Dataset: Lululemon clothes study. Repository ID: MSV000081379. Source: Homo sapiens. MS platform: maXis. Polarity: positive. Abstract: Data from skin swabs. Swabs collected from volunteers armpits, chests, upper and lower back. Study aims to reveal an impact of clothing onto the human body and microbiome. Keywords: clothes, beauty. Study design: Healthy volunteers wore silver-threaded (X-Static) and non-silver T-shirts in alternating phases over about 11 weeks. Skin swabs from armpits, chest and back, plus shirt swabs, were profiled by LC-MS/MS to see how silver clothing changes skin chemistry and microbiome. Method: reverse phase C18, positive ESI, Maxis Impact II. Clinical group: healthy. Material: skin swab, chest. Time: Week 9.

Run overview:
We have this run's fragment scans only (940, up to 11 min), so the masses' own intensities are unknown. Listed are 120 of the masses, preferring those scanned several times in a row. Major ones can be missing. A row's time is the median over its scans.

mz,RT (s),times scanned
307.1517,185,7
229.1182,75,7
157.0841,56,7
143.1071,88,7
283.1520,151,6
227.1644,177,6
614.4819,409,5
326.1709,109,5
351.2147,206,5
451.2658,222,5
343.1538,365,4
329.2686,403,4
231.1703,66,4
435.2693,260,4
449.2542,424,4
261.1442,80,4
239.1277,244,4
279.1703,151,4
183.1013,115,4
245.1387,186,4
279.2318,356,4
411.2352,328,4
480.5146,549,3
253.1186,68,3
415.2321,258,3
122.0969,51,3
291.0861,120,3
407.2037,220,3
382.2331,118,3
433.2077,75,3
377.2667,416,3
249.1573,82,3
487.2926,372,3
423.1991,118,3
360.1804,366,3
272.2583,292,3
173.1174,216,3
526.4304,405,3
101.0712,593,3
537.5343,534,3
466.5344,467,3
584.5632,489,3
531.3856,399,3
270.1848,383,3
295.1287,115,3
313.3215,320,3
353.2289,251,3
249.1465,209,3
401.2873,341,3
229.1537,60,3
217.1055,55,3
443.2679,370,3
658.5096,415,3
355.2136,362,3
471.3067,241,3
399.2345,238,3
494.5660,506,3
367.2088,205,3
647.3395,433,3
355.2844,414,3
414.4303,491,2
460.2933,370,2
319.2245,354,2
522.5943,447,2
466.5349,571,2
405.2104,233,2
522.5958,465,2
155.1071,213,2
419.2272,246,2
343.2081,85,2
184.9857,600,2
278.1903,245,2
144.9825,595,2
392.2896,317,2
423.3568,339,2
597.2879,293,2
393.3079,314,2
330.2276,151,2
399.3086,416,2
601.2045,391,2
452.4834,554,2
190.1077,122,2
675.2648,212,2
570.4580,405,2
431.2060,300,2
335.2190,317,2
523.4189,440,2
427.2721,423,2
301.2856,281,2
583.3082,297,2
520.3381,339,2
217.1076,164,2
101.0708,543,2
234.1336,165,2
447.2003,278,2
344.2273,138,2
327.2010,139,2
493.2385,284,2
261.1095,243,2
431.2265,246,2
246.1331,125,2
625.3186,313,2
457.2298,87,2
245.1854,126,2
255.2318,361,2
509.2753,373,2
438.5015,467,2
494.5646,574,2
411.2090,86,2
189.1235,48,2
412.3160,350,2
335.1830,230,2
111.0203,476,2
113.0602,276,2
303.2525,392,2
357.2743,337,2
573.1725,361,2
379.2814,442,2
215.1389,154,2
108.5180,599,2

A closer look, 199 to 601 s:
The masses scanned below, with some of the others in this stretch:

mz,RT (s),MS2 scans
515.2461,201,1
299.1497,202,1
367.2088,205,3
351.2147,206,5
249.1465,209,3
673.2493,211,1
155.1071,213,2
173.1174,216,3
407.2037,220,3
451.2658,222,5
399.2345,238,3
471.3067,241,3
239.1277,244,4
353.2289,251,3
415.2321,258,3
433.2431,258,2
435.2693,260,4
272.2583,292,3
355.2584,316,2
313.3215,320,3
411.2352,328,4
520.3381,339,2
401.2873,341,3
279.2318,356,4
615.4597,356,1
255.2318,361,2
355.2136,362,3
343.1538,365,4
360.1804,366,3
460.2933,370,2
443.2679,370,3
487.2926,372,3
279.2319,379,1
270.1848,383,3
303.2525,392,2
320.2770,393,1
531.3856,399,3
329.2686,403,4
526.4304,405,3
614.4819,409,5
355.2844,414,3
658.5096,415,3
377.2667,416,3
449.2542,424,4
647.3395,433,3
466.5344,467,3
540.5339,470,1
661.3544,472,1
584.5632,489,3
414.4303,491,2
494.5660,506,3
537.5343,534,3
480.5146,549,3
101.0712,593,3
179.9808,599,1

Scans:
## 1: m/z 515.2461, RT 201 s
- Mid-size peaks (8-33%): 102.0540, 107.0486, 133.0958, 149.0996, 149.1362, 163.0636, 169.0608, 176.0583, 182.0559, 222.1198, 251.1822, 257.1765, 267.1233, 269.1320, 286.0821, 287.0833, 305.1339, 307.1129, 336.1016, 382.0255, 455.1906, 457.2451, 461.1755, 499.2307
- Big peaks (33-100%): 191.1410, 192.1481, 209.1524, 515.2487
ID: Neutral losses: C12H20O10 to 191.1410. Low-mass fragments fit 133.0958 C5H13N2O2+, 102.0540 C4H8NO2+. No formula scored well. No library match.

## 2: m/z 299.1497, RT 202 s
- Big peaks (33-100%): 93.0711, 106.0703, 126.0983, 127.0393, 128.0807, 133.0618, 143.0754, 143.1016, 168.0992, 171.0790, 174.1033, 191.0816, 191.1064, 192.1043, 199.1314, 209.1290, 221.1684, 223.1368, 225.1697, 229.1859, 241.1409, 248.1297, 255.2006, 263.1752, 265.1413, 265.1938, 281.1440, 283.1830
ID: Neutral losses: HCl to 263.1752. Low-mass fragments fit 93.0711 C7H9+. No formula scored well. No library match.

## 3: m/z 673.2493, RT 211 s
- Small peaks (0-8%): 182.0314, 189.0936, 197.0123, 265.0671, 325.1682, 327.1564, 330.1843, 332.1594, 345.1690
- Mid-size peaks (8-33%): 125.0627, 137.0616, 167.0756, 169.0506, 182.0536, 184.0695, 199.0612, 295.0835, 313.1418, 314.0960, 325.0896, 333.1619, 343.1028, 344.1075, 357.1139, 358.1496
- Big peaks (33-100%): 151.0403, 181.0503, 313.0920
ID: Peaks explained: 313.0920 C14H17O8+, 181.0503 C9H9O4+, 151.0403 C8H7O3+. Ion C34H41O14+, likely [M+H]+ of C34H40O14; structure open.
Possible structures for C34H40O14 [M+H]+ (probability): COc1cc(C(=O)OCC2OC(OCC3c4cc(CCCO)cc(OC)c4OC3c3ccc(O)c(OC)c3)C(O)C(O)C2O)ccc1O (in silico): 10%; COc1cc(OC2OC(COC(=O)c3ccc(O)c(OC)c3)C(O)C(O)C2O)cc(C2Oc3c(OC)cc(CCCO)cc3C2CO)c1: 6%; Saccharumoside A, COc1cc(C(=O)OCC2OC(Oc3ccc(C4Oc5c(OC)cc(CCCO)cc5C4CO)cc3OC)C(O)C(O)C2O)ccc1O: 3%; none of these: 81%

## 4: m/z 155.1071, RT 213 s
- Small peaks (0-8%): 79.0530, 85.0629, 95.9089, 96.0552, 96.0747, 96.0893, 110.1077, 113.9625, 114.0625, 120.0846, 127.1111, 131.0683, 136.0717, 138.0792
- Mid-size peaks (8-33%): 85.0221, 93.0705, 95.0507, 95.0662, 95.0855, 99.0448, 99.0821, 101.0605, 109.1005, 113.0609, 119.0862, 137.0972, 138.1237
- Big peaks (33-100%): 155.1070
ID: Composition C9H15O2+; not identified further.
Possible structures for C9H14O2 [M+H]+ (probability): 5-pentyl-3H-furan-2-one, CCCCCC1=CCC(=O)O1: 9%; Octahydrocoumarin, trans-(-)-, O=C1CCC2CCCCC2O1: 7%; 3-pentylideneoxolan-2-one, CCCCC=C1CCOC1=O: 5%; none of these: 79%

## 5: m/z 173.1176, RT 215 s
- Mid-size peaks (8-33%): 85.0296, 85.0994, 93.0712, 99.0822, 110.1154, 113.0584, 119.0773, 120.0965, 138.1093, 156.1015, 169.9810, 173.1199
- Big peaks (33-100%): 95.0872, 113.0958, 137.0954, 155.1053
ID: Peaks explained: 155.1053 C9H15O2+, 137.0954 C9H13O+, 113.0958 C7H13O+, 113.0584 C6H9O2+, 95.0872 C7H11+, 93.0712 C7H9+. Composition C9H17O3+; not identified further.

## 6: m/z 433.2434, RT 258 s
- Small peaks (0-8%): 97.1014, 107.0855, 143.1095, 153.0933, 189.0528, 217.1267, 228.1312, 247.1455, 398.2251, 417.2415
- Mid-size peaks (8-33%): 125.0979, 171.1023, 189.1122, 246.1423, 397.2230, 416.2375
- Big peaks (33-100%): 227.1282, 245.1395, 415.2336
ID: Fragment formulas: 415.2336 C21H35O8+, 245.1395 C12H21O5+, 227.1282 C12H19O4+, 189.1122 C9H17O4+. Tentative composition C21H37O9+.

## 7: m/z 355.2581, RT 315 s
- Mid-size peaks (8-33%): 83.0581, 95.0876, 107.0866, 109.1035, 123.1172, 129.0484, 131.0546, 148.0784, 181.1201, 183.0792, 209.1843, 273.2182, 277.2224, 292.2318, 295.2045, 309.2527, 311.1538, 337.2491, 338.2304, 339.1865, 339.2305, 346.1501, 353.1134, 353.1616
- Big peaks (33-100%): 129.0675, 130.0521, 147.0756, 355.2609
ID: Assigned product ions: 147.0756 C5H11N2O3+, 129.0675 C5H9N2O2+. Composition C19H35N2O4+; not identified further.

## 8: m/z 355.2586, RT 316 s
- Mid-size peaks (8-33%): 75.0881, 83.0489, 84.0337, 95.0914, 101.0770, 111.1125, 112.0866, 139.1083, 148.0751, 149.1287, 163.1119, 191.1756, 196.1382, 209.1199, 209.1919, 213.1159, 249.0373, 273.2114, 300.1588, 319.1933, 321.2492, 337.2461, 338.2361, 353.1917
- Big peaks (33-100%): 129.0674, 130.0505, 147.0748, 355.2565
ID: Assigned ions: 147.0748 C5H11N2O3+, 130.0505 C5H8NO3+, 129.0674 C5H9N2O2+. Composition C19H35N2O4+; not identified further.

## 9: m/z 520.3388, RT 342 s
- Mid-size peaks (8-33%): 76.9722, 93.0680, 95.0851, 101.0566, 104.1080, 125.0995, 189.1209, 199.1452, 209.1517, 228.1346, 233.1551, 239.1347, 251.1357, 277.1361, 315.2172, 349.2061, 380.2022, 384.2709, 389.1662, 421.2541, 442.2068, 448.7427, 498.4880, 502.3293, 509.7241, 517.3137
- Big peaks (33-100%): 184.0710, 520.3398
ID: Peaks explained: 502.3293 C26H49NO6P+, 233.1551 C15H21O2+, 209.1517 C13H21O2+, 104.1080 C5H14NO+. [M+H]+ of LPC 18:2, C26H50NO7P (rule-based lipid annotation). The chain is known only by its carbons and double bonds.

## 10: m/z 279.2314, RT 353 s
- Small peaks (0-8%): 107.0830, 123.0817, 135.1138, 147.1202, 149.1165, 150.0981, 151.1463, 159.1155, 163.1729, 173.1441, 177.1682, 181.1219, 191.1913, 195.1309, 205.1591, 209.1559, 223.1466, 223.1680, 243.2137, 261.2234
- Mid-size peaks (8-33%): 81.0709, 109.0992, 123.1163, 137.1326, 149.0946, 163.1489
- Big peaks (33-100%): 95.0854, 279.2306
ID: Peaks explained: 123.1163 C9H15+, 95.0854 C7H11+. Composition C18H31O2+; not identified further.

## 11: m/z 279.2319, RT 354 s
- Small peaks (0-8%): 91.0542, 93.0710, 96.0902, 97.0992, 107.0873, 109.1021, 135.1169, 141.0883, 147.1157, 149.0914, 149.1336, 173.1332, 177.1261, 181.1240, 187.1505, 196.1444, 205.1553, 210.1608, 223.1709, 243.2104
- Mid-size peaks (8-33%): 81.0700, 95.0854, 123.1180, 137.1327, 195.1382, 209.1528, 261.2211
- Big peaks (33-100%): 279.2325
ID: Peaks explained: 261.2211 C18H29O+, 123.1180 C9H15+, 95.0854 C7H11+. [M+H]+ of C18H30O2. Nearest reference: FA 18:3; the fit is partial. Double-bond position and branching are not determined.

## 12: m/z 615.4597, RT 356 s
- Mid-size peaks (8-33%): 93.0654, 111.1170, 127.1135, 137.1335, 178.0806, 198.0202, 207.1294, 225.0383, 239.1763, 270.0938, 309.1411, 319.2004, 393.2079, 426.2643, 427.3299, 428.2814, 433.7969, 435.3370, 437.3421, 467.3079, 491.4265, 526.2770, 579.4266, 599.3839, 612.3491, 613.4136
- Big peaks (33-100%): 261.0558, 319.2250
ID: Tentative composition C31H65O11+. What was isolated is the M+2 isotope of that ion.

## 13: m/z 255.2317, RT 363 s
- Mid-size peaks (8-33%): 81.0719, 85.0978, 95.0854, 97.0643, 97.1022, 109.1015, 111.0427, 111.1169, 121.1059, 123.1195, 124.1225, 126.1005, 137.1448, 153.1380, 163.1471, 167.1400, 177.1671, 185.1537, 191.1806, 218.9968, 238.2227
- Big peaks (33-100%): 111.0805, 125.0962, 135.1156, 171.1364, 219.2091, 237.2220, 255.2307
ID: Assigned ions: 237.2220 C16H29O+, 219.2091 C16H27+, 111.0805 C7H11O+. Composition C16H31O2+; not identified further.

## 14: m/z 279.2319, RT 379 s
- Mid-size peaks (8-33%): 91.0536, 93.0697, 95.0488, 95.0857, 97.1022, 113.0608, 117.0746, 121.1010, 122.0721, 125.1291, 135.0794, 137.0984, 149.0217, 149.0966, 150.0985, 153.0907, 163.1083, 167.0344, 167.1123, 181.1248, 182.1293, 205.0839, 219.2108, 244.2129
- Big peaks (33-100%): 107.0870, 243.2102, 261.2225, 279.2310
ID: Fragments: 261.2225 C18H29O+, 243.2102 C18H27+, 219.2108 C16H27+, 153.0907 C9H13O2+, 135.0794 C9H11O+, 107.0870 C8H11+. Composition C18H31O2+; not identified further.

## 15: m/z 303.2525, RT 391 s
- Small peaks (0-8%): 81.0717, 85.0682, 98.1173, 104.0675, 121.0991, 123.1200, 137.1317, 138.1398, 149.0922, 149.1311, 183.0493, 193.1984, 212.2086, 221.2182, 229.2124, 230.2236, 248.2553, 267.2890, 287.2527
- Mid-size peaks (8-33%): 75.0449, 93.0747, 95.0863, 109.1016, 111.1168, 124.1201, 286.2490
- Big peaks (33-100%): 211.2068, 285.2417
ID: Neutral losses: H2O (water) to 285.2417. Tentative: MG 14:0 (C17H34O4, [M+H]+). Branching and the place of the chain on the backbone are not determined.

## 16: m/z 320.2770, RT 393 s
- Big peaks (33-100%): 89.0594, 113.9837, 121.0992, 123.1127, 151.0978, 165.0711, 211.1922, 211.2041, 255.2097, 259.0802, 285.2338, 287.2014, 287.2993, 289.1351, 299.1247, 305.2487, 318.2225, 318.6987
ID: Tentative composition C17H38NO4+. Another ion of the same compound would help confirm this. Much of the strong signal is not assigned to this ion.

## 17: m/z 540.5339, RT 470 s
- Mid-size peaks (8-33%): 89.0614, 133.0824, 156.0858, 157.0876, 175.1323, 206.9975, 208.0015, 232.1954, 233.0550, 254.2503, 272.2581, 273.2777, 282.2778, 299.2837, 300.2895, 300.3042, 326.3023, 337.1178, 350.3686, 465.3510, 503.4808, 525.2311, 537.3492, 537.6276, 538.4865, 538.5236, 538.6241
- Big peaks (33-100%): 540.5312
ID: Tentative composition C34H70NO3+. This scan alone may not settle the call.

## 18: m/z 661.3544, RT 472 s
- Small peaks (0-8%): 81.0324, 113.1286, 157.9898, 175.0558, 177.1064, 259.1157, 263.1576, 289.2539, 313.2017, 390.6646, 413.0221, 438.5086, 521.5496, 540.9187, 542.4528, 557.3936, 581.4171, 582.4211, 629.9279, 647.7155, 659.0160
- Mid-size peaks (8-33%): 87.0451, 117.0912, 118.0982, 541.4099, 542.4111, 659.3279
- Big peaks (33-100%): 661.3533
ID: Low-mass fragments fit 118.0982 C4H12N3O+, 87.0451 C4H7O2+. No formula scored well. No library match.

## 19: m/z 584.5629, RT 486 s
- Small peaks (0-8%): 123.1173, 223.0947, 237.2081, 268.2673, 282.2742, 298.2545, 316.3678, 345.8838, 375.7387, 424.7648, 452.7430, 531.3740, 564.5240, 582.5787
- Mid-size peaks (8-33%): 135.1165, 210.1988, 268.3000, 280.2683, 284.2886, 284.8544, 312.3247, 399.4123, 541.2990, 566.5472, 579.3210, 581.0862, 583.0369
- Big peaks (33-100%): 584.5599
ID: Fragment formulas: 566.5472 C36H72NO3+, 312.3247 C20H42NO+, 268.3000 C18H38N+, 135.1165 C10H15+. Tentative composition C36H74NO4+.

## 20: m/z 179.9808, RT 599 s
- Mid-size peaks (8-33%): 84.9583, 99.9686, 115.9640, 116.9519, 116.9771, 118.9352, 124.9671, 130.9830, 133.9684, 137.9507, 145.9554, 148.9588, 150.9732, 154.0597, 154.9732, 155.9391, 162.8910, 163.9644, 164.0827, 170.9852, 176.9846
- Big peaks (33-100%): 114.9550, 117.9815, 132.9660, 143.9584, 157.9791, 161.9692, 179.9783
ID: Neutral losses: H2O to 161.9692, 2 H2O to 143.9584, CH2O2 + H2O to 115.9640. No formula scored well. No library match.

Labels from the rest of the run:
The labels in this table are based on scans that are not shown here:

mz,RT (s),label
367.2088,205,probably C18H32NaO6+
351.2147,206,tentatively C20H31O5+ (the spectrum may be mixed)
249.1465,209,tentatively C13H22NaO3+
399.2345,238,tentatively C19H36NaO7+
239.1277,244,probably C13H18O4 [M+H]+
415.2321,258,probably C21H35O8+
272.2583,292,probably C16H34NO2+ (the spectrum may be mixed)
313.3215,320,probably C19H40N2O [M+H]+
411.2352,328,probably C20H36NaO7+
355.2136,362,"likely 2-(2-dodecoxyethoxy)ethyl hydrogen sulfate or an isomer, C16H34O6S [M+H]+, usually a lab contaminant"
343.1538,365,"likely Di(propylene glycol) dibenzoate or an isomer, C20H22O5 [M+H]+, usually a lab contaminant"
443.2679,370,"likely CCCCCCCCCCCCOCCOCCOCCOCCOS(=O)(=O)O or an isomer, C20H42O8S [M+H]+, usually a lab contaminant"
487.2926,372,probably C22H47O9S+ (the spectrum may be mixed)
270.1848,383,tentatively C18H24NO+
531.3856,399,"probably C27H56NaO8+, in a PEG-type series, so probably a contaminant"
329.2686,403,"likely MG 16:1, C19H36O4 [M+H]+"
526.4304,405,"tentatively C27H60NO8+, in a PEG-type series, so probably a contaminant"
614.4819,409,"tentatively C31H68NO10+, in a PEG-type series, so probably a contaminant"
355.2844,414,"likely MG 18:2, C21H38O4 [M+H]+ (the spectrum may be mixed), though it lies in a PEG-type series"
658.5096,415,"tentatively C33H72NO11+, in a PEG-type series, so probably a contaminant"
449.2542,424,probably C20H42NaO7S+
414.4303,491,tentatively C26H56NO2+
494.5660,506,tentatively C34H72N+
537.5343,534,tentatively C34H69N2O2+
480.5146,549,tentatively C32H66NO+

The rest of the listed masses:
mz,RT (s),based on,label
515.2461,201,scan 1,unknown
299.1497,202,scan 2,unknown
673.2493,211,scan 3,probably C34H40O14 [M+H]+
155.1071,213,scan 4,C9H15O2+
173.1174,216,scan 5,C9H17O3+
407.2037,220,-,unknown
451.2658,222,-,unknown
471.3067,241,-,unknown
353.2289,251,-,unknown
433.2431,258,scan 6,tentatively C21H37O9+
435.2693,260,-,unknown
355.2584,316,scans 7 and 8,C19H35N2O4+
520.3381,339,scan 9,"LPC 18:2, C26H50NO7P [M+H]+"
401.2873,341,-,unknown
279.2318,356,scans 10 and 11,"tentatively FA 18:3 or an isomer, C18H30O2 [M+H]+"
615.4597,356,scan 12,perhaps an isotope peak of C31H65O11+
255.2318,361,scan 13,C16H31O2+
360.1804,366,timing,"probably [M+NH4]+ of the molecule that gives 343.1538 (likely Di(propylene glycol) dibenzoate or an isomer), usually a lab contaminant"
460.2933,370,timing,"probably [M+NH4]+ of the molecule that gives 443.2679 (likely CCCCCCCCCCCCOCCOCCOCCOCCOS(=O)(=O)O or an isomer), usually a lab contaminant"
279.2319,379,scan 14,C18H31O2+
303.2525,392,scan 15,"tentatively MG 14:0 or an isomer, C17H34O4 [M+H]+"
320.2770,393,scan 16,tentatively C17H38NO4+ (the spectrum may be mixed)
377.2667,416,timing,"probably [M+Na]+ of the molecule that gives 355.2844 (likely MG 18:2), though it lies in a PEG-type series"
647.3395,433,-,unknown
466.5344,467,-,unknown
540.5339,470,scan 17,tentatively C34H70NO3+
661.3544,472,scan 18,unknown
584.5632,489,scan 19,tentatively C36H74NO4+
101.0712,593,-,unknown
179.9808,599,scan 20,unknown

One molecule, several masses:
- At 365 s, 2 masses probably come from one molecule, likely Di(propylene glycol) dibenzoate or an isomer (C20H22O5), usually a lab contaminant: 343.1538 [M+H]+ and 360.1804 [M+NH4]+.
- At 370 s, 2 masses probably come from one molecule, likely CCCCCCCCCCCCOCCOCCOCCOCCOS(=O)(=O)O or an isomer (C20H42O8S), usually a lab contaminant: 443.2679 [M+H]+ and 460.2933 [M+NH4]+.
- At 414 s, 2 masses probably come from one molecule, likely MG 18:2 (C21H38O4), though it lies in a PEG-type series: 355.2844 [M+H]+ and 377.2667 [M+Na]+.